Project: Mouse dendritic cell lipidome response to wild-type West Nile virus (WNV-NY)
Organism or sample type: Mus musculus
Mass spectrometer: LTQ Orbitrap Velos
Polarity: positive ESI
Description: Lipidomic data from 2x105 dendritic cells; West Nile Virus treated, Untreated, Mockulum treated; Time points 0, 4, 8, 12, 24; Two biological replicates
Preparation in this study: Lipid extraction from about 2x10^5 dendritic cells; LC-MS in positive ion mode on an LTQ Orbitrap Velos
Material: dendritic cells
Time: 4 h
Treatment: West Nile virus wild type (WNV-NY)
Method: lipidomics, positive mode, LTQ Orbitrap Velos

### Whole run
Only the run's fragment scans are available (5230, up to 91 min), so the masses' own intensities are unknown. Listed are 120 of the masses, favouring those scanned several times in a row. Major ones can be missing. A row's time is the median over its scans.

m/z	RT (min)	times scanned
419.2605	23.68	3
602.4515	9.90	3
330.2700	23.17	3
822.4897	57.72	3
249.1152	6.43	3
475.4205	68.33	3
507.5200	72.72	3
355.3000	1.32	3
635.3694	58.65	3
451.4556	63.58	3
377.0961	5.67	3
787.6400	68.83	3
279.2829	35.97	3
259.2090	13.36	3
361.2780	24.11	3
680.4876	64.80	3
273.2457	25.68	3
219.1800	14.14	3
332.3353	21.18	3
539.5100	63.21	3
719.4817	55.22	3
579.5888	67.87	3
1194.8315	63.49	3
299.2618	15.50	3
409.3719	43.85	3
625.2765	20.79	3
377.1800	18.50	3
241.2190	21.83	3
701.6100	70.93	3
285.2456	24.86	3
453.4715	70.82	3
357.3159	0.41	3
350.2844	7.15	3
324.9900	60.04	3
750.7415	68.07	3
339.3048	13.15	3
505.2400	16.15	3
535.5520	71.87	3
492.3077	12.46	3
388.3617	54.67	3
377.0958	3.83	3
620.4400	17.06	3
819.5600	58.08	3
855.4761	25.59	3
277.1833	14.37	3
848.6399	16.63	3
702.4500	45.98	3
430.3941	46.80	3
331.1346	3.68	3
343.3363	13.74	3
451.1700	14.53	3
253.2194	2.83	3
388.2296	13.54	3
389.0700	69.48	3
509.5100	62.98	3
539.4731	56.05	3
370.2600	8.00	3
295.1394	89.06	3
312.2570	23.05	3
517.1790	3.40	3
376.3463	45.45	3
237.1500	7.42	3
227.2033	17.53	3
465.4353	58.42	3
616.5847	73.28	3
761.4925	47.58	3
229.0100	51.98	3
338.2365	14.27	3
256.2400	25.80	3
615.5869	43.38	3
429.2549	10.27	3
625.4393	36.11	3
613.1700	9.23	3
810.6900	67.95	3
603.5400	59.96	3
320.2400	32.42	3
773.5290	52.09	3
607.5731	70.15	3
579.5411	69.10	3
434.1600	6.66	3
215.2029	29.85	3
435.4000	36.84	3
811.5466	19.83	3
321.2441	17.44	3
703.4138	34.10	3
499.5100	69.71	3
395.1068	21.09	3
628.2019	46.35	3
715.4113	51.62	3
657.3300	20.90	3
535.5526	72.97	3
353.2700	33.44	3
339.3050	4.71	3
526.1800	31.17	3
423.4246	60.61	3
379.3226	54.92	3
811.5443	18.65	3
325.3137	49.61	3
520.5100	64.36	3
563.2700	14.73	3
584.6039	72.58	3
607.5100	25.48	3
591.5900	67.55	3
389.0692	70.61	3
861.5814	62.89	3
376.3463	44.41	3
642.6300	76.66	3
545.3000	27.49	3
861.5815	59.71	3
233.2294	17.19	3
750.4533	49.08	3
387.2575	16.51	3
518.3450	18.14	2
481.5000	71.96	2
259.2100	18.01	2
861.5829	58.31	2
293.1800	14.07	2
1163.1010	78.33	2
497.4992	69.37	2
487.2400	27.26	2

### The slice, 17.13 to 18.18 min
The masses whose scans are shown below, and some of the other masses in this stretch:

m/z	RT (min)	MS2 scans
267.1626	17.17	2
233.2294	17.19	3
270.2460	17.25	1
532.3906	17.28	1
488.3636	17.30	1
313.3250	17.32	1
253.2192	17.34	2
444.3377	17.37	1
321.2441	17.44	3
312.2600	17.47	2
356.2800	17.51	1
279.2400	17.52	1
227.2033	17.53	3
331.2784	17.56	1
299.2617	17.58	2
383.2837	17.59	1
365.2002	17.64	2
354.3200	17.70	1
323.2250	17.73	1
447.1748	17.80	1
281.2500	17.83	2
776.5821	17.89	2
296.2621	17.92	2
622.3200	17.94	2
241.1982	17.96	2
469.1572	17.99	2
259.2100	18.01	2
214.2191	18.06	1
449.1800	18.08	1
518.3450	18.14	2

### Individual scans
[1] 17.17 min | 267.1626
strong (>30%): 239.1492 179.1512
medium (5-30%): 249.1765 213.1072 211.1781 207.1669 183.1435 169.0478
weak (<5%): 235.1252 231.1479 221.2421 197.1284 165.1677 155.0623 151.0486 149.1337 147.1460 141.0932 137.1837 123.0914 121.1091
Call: Ion formula C15H23O4+; adduct and structure open. This scan alone may not settle the call. Much of the strong signal is not assigned to this ion.

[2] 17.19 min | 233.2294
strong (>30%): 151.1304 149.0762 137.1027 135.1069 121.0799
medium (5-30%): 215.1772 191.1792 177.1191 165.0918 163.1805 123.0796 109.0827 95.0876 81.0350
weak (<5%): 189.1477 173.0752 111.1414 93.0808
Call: Ion formula C17H29+; adduct and structure open. This scan alone may not settle the call. Much of the strong signal is not assigned to this ion.

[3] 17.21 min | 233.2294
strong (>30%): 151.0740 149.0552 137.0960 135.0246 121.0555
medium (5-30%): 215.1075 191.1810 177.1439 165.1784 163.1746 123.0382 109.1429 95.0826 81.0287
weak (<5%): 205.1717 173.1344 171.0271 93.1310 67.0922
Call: Ion formula C17H29+; adduct and structure open. This scan alone may not settle the call. Much of the strong signal is not assigned to this ion.

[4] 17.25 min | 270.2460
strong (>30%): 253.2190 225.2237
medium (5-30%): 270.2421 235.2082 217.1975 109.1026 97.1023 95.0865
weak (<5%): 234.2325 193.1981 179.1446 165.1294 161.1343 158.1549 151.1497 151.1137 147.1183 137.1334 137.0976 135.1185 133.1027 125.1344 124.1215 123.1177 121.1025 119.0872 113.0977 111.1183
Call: Ion formula probably C16H32NO2+. Confidence 0.78.
Peak formulas, by exact mass:
  95.0865 C7H11+
  97.1023 C7H13+
  109.1026 C8H13+
  111.1183 C8H15+
  123.1177 C9H15+
  147.1183 C11H15+
  217.1975 C16H25+
  225.2237 C15H29O+
  235.2082 C16H27O+
  253.2190 C16H29O2+

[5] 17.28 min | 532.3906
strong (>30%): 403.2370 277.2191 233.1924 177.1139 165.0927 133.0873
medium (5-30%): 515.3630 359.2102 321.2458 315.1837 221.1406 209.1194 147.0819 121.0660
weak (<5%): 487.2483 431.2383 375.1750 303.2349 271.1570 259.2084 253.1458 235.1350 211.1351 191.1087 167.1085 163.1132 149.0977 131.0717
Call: Tentatively CC(C)(C)CC(C)(C)c1ccc(OCCOCCOCCOCCOCCOCCOCCO)cc1 or a related isomer (C28H50O8, [M+NH4]+). Confidence 0.52. Likely class: Benzene and substituted derivatives.
Peak formulas, by exact mass:
  121.0660 C8H9O+
  147.0819 C10H11O+
  165.0927 C10H13O2+
  191.1087 C12H15O2+
  209.1194 C12H17O3+
  233.1924 C16H25O+
  259.2084 C18H27O+
  277.2191 C18H29O2+
  315.1837 C16H27O6+
  359.2102 C18H31O7+
  403.2370 C20H35O8+
  515.3630 C28H51O8+
Possible structures for C28H50O8 [M+NH4]+ (probability):
  0.43 CC(C)(C)CC(C)(C)c1ccc(OCCOCCOCCOCCOCCOCCOCCO)cc1
  0.57 something else

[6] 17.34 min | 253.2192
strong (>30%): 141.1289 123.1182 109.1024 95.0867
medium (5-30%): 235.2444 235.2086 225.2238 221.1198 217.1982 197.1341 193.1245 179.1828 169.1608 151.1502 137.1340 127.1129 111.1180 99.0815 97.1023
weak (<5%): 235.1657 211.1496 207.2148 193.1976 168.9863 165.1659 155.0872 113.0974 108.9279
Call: Ion formula probably C16H29O2+. Confidence 0.76.
Peak formulas, by exact mass:
  95.0867 C7H11+
  97.1023 C7H13+
  99.0815 C6H11O+
  109.1024 C8H13+
  111.1180 C8H15+
  113.0974 C7H13O+
  123.1182 C9H15+
  127.1129 C8H15O+
  137.1340 C10H17+
  141.1289 C9H17O+
  151.1502 C11H19+
  165.1659 C12H21+
  169.1608 C11H21O+
  179.1828 C13H23+
  193.1976 C14H25+
  207.2148 C15H27+
  217.1982 C16H25+
  225.2238 C15H29O+
  235.2086 C16H27O+

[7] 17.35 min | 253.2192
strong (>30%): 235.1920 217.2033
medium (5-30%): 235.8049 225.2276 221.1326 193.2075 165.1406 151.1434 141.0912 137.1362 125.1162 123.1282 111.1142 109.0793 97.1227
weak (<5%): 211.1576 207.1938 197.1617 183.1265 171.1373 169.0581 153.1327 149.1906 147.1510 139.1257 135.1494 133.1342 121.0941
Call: Ion formula probably C16H29O2+. This scan alone may not settle the call. Much of the strong signal is not assigned to this ion.

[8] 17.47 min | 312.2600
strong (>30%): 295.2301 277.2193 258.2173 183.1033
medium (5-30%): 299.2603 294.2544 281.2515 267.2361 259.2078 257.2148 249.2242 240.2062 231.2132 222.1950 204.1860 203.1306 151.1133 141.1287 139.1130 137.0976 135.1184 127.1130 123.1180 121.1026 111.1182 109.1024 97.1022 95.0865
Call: By mass alone: 111.1182 C8H15+, 97.1022 C7H13+.

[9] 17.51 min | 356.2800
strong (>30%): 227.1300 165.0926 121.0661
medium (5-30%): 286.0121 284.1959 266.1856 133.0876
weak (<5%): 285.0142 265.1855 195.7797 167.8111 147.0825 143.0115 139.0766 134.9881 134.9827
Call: Candidate ion formulas, none certain: C20H38NO4+ 0.16.

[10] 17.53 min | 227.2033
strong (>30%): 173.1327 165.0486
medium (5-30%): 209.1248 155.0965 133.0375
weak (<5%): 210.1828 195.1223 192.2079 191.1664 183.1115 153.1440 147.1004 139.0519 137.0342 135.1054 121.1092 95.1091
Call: Ion formula C14H27O2+; adduct and structure open. This scan alone may not settle the call. Much of the strong signal is not assigned to this ion.

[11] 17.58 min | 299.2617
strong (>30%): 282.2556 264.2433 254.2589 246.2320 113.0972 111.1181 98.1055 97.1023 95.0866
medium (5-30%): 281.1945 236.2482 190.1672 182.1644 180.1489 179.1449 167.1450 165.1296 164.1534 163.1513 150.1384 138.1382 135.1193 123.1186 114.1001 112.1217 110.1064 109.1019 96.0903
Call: By mass alone: 111.1181 C8H15+, 97.1023 C7H13+.

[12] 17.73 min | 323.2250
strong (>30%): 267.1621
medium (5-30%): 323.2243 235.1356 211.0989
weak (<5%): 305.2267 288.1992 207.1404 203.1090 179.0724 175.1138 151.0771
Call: Ion C19H31O4+, likely [M+H]+ of C19H30O4; structure open. Confidence 0.86.
Peak formulas, by exact mass:
  207.1404 C13H19O2+
  211.0989 C11H15O4+
  235.1356 C14H19O3+
  267.1621 C15H23O4+
  323.2243 C19H31O4+ precursor

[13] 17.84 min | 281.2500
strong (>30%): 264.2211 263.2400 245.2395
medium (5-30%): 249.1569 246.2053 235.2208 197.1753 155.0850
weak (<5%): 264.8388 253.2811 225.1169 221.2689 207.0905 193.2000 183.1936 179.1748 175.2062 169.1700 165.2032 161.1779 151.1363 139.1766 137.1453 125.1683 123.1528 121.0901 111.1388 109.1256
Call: Ion formula probably C18H33O2+.

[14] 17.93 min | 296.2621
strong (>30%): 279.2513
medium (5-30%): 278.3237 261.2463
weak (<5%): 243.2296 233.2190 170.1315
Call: Ion formula probably C18H34NO2+. This scan alone may not settle the call. Much of the strong signal is not assigned to this ion.

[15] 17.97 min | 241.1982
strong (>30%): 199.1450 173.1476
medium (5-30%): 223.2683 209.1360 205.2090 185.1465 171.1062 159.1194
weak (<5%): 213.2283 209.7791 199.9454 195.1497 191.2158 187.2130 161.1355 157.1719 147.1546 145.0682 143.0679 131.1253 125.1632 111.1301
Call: Ion formula C18H25+; adduct and structure open. This scan alone may not settle the call. Much of the strong signal is not assigned to this ion.

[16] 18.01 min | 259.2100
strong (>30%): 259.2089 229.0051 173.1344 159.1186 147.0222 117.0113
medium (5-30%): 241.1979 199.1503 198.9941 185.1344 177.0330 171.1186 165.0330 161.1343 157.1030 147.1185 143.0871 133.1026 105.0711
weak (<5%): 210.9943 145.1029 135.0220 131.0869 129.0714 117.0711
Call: Ion formula probably C18H27O+.

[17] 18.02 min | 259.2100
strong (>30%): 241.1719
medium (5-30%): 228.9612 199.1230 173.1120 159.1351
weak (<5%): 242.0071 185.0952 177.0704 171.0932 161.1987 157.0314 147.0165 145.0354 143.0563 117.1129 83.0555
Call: Ion formula probably C18H27O+. This scan alone may not settle the call. Much of the strong signal is not assigned to this ion.

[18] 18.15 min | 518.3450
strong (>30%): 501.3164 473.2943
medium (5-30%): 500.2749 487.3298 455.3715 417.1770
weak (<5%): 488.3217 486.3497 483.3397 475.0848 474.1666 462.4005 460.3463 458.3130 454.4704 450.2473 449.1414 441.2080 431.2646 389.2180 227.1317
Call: Candidate ion formulas, none certain: C32H44N3O3+ 0.15. Losses from the precursor: NH3 to 501.3164.

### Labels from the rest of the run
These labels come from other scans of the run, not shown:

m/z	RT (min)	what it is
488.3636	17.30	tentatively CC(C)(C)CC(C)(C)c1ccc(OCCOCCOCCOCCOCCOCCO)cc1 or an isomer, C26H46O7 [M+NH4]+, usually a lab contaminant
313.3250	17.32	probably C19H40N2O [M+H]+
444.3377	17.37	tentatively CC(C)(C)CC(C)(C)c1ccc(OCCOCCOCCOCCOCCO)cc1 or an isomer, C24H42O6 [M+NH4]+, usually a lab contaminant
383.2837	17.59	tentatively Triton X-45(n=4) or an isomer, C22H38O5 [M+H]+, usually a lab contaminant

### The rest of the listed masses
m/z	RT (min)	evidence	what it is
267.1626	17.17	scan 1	probably C15H23O4+ (the spectrum may be mixed)
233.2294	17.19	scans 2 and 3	probably C17H29+ (the spectrum may be mixed)
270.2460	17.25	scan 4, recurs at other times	tentatively C16H32NO2+ (perhaps background, or a peak's tail)
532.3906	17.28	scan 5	tentatively CC(C)(C)CC(C)(C)c1ccc(OCCOCCOCCOCCOCCOCCOCCO)cc1 or an isomer, C28H50O8 [M+NH4]+, usually a lab contaminant
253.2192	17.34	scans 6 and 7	tentatively C16H29O2+
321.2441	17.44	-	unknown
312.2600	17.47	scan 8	unknown
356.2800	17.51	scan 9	unknown
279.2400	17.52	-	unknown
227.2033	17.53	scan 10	probably C14H27O2+ (the spectrum may be mixed)
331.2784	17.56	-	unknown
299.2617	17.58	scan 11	unknown
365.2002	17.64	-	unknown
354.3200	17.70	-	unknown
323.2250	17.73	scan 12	probably C19H30O4 [M+H]+
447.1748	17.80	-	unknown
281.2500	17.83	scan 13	tentatively C18H33O2+
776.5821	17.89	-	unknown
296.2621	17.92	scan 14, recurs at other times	tentatively C18H34NO2+ (the spectrum may be mixed) (perhaps background, or a peak's tail)
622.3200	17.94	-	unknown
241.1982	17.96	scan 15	probably C18H25+ (the spectrum may be mixed)
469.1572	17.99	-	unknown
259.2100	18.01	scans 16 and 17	tentatively C18H27O+
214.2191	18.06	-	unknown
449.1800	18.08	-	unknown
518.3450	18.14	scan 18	unknown